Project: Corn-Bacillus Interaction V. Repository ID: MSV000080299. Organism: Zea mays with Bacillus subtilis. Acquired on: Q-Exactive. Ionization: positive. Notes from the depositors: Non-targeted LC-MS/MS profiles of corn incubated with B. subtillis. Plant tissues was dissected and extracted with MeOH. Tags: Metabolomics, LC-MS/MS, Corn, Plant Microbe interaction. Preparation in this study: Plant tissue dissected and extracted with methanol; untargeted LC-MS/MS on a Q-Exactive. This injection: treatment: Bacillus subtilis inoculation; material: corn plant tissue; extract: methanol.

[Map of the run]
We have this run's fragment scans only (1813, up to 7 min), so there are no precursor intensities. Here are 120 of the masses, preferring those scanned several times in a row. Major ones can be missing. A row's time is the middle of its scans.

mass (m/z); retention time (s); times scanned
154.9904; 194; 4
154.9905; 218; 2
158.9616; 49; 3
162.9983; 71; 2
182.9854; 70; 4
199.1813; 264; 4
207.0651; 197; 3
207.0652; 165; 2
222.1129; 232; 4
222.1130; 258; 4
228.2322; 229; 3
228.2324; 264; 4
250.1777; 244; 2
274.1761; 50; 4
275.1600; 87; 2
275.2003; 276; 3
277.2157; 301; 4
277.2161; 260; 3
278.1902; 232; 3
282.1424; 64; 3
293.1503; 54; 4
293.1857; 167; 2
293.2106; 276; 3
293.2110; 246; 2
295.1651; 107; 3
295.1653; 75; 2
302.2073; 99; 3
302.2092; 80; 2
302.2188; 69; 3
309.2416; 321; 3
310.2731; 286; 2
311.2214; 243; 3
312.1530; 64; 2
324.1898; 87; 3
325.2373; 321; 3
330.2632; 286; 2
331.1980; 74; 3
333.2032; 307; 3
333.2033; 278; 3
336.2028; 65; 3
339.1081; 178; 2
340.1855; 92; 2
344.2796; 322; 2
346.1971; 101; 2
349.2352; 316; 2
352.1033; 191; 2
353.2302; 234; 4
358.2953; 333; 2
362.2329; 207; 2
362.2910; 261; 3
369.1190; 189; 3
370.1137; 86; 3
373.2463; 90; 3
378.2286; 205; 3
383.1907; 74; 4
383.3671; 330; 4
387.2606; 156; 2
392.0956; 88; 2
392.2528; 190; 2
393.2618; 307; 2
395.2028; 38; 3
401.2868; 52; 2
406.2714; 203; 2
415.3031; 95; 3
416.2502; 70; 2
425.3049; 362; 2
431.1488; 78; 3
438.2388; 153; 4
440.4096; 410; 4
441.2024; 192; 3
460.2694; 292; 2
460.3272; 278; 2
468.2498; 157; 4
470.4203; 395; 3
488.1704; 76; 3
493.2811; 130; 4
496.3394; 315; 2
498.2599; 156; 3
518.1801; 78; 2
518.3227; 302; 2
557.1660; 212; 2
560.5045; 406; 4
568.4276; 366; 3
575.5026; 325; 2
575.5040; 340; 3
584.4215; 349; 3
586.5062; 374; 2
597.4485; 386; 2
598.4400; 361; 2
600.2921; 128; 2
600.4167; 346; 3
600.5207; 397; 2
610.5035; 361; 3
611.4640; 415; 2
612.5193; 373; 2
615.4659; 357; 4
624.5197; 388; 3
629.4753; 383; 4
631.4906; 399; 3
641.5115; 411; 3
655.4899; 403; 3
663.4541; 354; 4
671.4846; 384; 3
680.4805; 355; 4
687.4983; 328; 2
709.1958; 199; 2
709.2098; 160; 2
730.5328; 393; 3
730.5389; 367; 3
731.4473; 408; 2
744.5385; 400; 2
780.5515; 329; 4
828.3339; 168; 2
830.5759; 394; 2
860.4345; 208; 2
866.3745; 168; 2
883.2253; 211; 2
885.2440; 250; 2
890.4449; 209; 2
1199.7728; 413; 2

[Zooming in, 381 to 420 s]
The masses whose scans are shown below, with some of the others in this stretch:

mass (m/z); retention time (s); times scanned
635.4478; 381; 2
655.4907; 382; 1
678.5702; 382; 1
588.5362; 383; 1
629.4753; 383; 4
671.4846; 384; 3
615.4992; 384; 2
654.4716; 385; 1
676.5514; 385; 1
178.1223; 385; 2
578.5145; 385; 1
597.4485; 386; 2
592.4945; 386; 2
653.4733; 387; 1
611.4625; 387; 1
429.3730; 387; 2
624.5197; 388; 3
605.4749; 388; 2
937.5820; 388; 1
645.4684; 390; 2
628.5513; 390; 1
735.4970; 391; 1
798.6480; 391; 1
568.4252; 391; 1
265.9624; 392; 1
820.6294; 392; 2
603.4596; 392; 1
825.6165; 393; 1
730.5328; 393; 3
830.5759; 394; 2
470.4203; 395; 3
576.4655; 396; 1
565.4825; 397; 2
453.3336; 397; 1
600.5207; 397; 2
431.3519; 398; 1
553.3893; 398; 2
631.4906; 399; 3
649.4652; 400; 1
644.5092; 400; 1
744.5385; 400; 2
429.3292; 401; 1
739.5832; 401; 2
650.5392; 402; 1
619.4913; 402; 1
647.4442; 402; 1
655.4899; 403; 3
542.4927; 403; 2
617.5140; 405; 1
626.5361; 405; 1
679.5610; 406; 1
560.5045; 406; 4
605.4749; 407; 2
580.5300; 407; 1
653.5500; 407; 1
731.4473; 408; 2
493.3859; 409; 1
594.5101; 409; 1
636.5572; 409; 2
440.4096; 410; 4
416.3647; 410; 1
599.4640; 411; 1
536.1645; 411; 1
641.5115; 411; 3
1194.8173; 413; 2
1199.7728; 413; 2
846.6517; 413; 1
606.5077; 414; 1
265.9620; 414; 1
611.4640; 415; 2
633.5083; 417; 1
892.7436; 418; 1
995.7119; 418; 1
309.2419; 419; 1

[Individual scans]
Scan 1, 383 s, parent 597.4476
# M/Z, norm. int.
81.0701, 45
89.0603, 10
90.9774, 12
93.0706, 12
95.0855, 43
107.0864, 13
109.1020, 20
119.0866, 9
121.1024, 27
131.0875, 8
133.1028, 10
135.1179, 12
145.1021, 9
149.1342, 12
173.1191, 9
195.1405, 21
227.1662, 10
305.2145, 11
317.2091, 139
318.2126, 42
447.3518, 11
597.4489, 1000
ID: Low-mass fragments fit 109.1020 C8H13+, 107.0864 C8H11+, 95.0855 C7H11+, 93.0706 C7H9+, 81.0701 C6H9+.

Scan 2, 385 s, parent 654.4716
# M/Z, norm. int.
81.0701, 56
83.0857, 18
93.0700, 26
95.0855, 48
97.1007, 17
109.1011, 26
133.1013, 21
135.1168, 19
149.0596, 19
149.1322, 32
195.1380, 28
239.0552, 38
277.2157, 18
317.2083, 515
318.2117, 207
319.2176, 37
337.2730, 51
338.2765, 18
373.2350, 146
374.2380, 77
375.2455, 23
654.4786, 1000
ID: Low-mass fragments fit 149.1322 C11H17+, 109.1011 C8H13+, 95.0855 C7H11+, 93.0700 C7H9+, 81.0701 C6H9+.

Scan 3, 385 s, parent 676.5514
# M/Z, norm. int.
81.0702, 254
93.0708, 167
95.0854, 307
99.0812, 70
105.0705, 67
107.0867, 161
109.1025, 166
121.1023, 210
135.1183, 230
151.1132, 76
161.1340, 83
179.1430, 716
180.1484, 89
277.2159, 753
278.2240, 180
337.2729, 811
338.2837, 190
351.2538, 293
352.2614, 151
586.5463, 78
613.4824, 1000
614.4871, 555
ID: Best ion formula, uncertain: C41H74NO6+.

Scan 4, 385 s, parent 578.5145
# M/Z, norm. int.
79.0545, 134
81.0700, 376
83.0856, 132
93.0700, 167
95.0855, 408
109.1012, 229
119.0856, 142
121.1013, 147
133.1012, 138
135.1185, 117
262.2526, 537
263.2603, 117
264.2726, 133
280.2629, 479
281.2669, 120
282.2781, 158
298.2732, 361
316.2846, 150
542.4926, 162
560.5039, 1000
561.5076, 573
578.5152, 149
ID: Likely formula C36H67NO4 ([M+H]+, ion C36H68NO4+).

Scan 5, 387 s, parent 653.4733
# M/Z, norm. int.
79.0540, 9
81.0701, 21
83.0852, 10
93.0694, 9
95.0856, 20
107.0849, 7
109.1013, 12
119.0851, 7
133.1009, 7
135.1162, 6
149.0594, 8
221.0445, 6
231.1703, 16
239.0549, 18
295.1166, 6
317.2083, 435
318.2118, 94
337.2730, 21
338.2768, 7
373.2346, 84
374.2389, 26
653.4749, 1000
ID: Likely formula C39H66O6 ([M+Na]+, ion C39H66NaO6+).

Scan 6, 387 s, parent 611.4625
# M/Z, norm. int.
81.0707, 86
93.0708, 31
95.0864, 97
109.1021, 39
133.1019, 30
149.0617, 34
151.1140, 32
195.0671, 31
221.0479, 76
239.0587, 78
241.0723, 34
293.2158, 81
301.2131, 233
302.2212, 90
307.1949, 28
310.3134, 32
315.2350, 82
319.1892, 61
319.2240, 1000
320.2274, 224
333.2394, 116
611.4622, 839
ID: Likely formula C37H64O5 ([M+Na]+, ion C37H64NaO5+). This scan alone may not settle the call.

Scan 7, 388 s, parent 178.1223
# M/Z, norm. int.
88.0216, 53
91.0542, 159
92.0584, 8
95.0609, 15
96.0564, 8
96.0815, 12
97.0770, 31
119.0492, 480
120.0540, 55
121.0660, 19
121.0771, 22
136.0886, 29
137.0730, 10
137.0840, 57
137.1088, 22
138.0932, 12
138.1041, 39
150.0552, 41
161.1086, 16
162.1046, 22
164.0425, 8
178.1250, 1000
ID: Tentative formulas, best first: C11H16NO+ 0.66. The first would be C11H15NO as [M+H]+. Losses from the precursor: C3H9N to 119.0492. Low-mass fragments fit 91.0542 C7H7+. Possible markers: 91.0542 (benzyl or tropylium).

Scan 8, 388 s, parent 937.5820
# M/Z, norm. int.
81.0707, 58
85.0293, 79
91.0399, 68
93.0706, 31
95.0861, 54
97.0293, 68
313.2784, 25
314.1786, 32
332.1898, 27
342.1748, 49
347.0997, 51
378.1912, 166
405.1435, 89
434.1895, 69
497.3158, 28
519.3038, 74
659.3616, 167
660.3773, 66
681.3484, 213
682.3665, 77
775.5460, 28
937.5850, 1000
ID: Best ion formula, uncertain: C49H87NaO13P+. This scan alone may not settle the call.

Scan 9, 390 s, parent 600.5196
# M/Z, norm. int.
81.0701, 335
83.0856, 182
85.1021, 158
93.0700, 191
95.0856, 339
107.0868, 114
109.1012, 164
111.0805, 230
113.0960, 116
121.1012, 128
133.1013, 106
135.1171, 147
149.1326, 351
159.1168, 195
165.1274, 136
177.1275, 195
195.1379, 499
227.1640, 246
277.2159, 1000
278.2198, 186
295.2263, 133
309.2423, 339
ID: Best ion formula, uncertain: C35H70NO6+.

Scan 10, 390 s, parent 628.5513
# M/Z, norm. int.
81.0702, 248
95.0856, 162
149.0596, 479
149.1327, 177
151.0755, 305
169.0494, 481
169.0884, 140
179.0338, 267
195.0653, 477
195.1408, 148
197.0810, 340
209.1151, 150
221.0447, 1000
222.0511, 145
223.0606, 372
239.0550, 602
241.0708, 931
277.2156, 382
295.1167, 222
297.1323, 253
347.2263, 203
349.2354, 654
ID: Low-mass fragments fit 149.1327 C11H17+, 95.0856 C7H11+, 81.0702 C6H9+.

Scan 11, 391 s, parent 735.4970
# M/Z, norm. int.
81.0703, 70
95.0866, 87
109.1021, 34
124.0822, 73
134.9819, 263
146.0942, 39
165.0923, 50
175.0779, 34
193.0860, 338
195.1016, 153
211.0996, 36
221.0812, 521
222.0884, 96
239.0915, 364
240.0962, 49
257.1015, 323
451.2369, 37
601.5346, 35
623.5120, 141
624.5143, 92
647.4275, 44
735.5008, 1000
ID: Low-mass fragments fit 109.1021 C8H13+, 95.0866 C7H11+, 81.0703 C6H9+.

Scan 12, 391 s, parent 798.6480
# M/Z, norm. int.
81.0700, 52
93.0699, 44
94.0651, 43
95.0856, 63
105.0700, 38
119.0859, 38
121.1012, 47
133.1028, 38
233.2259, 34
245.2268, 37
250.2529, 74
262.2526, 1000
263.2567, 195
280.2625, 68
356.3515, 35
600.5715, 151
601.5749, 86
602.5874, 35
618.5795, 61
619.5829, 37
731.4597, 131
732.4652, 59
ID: Fragment formulas: 601.5749 C37H77O5+, 600.5715 C40H74NO2+, 262.2526 C18H32N+. Tentatively the lipid HexCer 40:2;O3 (C46H87NO9, [M+H]+).

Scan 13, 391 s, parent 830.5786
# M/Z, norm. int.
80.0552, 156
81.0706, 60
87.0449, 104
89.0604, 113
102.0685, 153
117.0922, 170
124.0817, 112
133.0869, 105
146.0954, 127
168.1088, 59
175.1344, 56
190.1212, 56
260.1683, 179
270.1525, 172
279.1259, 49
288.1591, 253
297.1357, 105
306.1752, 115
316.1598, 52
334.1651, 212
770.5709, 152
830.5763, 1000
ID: Low-mass fragments fit 133.0869 C6H13O3+, 89.0604 C4H9O2+, 87.0449 C4H7O2+, 81.0706 C6H9+. Possible markers: 133.0869 (polyethylene glycol unit), 89.0604 (polyethylene glycol unit).

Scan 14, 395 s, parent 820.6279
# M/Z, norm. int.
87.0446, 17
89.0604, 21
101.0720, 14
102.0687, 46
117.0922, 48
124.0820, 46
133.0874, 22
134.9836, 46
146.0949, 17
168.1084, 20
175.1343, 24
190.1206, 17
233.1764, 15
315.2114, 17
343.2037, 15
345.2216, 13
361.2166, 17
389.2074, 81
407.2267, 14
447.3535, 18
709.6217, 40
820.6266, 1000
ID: Comes out with scan 12, and together they fit one molecule, C46H87NO9, as [M+H]+ there and [M+Na]+ here. Likely the lipid HexCer 40:2;O3 (C46H87NO9, [M+Na]+). Another ion of the same compound would help confirm this.

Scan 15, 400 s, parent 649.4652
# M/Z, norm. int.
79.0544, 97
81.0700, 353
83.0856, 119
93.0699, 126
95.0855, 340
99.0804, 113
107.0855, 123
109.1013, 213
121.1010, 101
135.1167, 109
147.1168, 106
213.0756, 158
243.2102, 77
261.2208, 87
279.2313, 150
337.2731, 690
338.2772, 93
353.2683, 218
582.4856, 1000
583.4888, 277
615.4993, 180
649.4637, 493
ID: Likely formula C36H66O8 ([M+Na]+, ion C36H66NaO8+). Another ion of the same compound would help confirm this.

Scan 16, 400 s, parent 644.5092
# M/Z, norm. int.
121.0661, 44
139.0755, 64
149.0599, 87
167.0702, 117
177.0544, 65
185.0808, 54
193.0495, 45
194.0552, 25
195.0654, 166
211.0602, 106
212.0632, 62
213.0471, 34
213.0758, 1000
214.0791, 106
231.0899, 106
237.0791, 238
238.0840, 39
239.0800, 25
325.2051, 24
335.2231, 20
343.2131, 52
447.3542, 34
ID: Elutes with scan 15, and together they fit one molecule, C36H66O8, as [M+Na]+ there and [M+NH4]+ here. So this ion is probably C36H70NO8+.

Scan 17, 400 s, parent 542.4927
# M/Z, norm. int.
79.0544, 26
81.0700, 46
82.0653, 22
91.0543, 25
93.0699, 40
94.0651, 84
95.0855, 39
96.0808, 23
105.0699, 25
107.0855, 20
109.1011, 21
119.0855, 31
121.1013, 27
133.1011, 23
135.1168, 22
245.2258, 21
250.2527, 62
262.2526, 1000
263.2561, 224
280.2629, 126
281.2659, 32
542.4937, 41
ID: Peaks explained: 280.2629 C18H34NO+, 262.2526 C18H32N+, 94.0651 C6H8N+. Tentatively the lipid Cer 36:4;O2 (C36H65NO3, [M+H-H2O]+).

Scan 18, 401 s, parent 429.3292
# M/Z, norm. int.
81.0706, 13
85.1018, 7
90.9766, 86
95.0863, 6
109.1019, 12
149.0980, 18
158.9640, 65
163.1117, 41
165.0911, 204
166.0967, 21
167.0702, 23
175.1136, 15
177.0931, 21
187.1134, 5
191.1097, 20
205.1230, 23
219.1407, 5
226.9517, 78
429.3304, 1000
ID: Low-mass fragments fit 109.1019 C8H13+, 81.0706 C6H9+.

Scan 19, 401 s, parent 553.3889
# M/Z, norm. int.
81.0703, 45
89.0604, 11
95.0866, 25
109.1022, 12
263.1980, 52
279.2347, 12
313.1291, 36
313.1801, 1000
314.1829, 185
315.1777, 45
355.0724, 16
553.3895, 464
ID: Likely formula C30H58O5S ([M+Na]+, ion C30H58NaO5S+).
Structure candidates for C30H58O5S [M+Na]+, most likely first:
Didodecyl 3,3'-sulphinylbispropionate, CCCCCCCCCCCCOC(=O)CC[S+]([O-])CCC(=O)OCCCCCCCCCCCC, p=0.37
not listed, p=0.63

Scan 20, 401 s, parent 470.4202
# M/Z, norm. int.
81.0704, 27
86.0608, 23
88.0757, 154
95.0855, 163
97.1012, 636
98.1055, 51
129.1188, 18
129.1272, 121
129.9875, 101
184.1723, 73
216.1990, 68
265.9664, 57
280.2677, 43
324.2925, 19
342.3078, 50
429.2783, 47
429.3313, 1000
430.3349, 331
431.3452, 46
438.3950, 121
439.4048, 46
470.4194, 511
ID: Losses from the precursor: CH4O to 438.3950. Low-mass fragments fit 97.1012 C7H13+, 95.0855 C7H11+, 88.0757 C4H10NO+.

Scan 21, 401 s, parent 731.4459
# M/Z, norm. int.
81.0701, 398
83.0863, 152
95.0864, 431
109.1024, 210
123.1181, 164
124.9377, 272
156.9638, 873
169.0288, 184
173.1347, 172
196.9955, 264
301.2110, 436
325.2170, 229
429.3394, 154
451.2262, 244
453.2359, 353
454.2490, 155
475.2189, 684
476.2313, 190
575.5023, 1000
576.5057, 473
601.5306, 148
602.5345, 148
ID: Low-mass fragments fit 95.0864 C7H11+, 83.0863 C6H11+, 81.0701 C6H9+.

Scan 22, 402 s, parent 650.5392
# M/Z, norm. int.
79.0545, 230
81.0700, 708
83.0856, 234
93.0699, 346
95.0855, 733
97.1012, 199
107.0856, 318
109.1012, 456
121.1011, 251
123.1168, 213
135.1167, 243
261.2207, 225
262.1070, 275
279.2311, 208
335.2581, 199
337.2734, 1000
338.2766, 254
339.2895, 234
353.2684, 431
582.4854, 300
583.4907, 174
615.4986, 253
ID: Best ion formula, uncertain: C39H72NO6+. Another ion of the same compound would help confirm this.

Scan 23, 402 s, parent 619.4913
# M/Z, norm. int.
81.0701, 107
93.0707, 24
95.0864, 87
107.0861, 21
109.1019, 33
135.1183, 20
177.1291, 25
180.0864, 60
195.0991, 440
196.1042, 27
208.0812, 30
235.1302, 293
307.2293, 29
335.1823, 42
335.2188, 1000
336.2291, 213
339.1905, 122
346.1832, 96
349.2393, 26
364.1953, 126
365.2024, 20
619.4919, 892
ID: Low-mass fragments fit 95.0864 C7H11+, 81.0701 C6H9+.

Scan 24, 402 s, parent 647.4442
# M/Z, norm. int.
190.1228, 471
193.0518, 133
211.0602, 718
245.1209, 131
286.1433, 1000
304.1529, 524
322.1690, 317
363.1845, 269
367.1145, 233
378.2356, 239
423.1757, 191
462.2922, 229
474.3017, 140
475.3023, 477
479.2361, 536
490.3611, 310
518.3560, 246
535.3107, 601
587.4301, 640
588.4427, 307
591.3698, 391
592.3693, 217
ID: Ion formula C36H64NaO8+; adduct and structure open. This scan alone may not settle the call.

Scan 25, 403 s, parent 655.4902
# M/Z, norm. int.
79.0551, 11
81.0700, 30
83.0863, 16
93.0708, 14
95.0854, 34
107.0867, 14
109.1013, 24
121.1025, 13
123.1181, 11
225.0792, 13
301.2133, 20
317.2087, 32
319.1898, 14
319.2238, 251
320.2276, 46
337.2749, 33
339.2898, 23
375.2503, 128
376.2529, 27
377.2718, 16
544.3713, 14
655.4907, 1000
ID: Likely formula C39H68O6 ([M+Na]+, ion C39H68NaO6+).

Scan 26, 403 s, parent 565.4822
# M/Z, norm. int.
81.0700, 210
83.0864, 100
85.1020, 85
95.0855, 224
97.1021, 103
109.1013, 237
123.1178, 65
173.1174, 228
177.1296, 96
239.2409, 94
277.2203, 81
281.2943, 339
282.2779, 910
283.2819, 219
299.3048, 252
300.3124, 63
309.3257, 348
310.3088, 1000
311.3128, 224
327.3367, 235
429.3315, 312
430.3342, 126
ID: Low-mass fragments fit 109.1013 C8H13+, 97.1021 C7H13+, 95.0855 C7H11+, 83.0864 C6H11+, 81.0700 C6H9+.

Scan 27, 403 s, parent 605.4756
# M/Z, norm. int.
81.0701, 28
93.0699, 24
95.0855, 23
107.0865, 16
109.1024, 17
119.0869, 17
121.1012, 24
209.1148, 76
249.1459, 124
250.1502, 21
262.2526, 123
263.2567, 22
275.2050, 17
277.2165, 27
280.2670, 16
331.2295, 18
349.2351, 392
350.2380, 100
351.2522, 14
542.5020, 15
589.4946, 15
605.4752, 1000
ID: Best ion formula, uncertain: C35H66NaO6+. This scan alone may not settle the call.

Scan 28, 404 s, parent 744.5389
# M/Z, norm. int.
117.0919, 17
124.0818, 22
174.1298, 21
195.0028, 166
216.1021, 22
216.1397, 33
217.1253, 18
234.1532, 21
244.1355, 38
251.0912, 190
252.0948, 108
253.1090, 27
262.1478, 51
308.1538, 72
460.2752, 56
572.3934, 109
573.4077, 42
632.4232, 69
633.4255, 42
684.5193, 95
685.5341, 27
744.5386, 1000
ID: Losses from the precursor: C2H4O2 to 684.5193. Low-mass fragments fit 117.0919 C6H13O2+.

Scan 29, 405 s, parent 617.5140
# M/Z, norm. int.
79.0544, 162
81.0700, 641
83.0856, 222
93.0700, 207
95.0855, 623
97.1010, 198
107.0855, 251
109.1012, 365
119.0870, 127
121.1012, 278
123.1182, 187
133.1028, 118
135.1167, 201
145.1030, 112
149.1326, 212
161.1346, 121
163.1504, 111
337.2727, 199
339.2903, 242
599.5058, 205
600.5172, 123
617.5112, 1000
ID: Best ion formula, uncertain: C39H69O5+.

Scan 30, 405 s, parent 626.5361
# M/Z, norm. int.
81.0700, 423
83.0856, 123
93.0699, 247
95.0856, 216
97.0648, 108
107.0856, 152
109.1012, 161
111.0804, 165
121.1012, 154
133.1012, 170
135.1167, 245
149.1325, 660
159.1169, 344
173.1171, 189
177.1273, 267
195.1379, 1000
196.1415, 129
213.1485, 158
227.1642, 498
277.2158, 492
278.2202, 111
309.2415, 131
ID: Likely formula C37H68O6 ([M+NH4]+, ion C37H72NO6+).

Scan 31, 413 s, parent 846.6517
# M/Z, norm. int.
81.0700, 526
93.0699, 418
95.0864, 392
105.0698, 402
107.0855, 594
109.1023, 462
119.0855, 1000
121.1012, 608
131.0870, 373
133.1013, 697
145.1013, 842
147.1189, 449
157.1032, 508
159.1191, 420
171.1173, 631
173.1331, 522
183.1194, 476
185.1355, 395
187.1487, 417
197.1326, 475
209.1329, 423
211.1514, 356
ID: Low-mass fragments fit 171.1173 C13H15+, 145.1013 C11H13+, 133.1013 C10H13+, 121.1012 C9H13+, 119.0855 C9H11+.

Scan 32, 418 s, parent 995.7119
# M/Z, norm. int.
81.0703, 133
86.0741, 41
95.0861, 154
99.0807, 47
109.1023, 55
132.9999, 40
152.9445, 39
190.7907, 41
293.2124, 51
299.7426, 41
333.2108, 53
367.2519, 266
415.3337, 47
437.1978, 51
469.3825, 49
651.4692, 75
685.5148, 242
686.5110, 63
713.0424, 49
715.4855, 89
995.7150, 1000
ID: Low-mass fragments fit 109.1023 C8H13+, 95.0861 C7H11+, 81.0703 C6H9+.

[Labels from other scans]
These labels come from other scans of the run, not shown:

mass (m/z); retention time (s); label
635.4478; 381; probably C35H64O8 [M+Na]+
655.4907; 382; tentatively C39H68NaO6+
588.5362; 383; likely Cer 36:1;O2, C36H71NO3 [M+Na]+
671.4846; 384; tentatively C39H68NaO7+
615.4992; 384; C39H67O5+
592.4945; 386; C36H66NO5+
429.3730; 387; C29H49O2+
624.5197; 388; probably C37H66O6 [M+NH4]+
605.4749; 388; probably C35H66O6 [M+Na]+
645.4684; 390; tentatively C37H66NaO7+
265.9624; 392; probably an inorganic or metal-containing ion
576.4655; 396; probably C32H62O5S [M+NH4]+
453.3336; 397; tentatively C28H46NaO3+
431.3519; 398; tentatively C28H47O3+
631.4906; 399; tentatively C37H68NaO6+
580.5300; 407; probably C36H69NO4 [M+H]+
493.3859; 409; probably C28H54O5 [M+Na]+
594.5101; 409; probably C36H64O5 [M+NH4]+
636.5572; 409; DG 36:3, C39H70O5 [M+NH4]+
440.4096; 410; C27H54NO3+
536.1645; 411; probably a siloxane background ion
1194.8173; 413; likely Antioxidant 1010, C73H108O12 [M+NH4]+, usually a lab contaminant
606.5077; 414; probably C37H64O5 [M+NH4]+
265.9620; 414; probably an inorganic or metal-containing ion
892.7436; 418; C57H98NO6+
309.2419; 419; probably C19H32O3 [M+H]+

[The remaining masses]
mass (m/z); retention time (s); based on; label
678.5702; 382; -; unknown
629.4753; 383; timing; probably [M+Na]+ of the molecule that gives 624.5197 (C37H66O6)
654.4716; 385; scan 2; unknown
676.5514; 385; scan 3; tentatively C41H74NO6+
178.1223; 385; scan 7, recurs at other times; unknown (perhaps background, or a peak's tail)
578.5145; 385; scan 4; probably C36H67NO4 [M+H]+
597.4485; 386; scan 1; unknown
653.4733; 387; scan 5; probably C39H66O6 [M+Na]+
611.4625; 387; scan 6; probably C37H64O5 [M+Na]+
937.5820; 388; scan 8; tentatively C49H87NaO13P+
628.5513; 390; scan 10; unknown
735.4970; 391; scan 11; unknown
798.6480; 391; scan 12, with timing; probably [M+H]+ of the molecule that gives 820.6294 (likely HexCer 40:2;O3)
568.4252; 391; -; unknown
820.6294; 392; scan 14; likely HexCer 40:2;O3, C46H87NO9 [M+Na]+
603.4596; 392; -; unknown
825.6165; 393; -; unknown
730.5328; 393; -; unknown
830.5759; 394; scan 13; unknown
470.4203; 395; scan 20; unknown
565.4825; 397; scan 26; unknown
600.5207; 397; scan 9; tentatively C35H70NO6+
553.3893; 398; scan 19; probably C30H58O5S [M+Na]+
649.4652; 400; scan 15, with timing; probably [M+Na]+ of the molecule that gives 644.5092 (C36H66O8)
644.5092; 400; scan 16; probably C36H66O8 [M+NH4]+
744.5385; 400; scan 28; unknown
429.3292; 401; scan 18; unknown
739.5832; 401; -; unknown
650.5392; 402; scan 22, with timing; probably [M+NH4]+ of the molecule that gives 655.4899 (C39H68O6)
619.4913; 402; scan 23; unknown
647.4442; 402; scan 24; probably C36H64NaO8+
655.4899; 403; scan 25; probably C39H68O6 [M+Na]+
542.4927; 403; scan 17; tentatively Cer 36:4;O2, C36H65NO3 [M+H-H2O]+
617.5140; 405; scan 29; tentatively C39H69O5+
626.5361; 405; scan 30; probably C37H68O6 [M+NH4]+
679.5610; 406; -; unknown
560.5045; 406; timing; probably [M+H]+ of the molecule that gives 542.4927 (tentatively Cer 36:4;O2)
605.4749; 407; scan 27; tentatively C35H66NaO6+
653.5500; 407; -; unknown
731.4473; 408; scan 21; unknown
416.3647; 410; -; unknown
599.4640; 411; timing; probably [M+Na]+ of the molecule that gives 594.5101 (C36H64O5)
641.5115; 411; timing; probably [M+Na]+ of the molecule that gives 636.5572 (DG 36:3)
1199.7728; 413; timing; probably [M+Na]+ of the molecule that gives 1194.8173 (likely Antioxidant 1010), usually a lab contaminant
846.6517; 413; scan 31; unknown
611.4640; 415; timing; probably [M+Na]+ of the molecule that gives 606.5077 (C37H64O5)
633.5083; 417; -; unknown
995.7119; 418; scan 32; unknown

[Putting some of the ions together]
- At 388 s, 2 masses probably come from one molecule, C37H66O6: 624.5197 [M+NH4]+ and 629.4753 [M+Na]+.
- At 392 s, 2 masses probably come from one molecule, likely HexCer 40:2;O3 (C46H87NO9): 820.6294 [M+Na]+ and 798.6480 [M+H]+.
- At 400 s, 2 masses probably come from one molecule, C36H66O8: 644.5092 [M+NH4]+ and 649.4652 [M+Na]+.
- At 403 s, 2 masses probably come from one molecule, C39H68O6: 655.4899 [M+Na]+ and 650.5392 [M+NH4]+.
- At 403 s, 2 masses probably come from one molecule, tentatively Cer 36:4;O2 (C36H65NO3): 542.4927 [M+H-H2O]+ and 560.5045 [M+H]+.
- At 409 s, 2 masses probably come from one molecule, C36H64O5: 594.5101 [M+NH4]+ and 599.4640 [M+Na]+.
- At 409 s, 2 masses probably come from one molecule, DG 36:3 (C39H70O5): 636.5572 [M+NH4]+ and 641.5115 [M+Na]+.
- At 413 s, 2 masses probably come from one molecule, likely Antioxidant 1010 (C73H108O12), usually a lab contaminant: 1194.8173 [M+NH4]+ and 1199.7728 [M+Na]+.
- At 414 s, 2 masses probably come from one molecule, C37H64O5: 606.5077 [M+NH4]+ and 611.4640 [M+Na]+.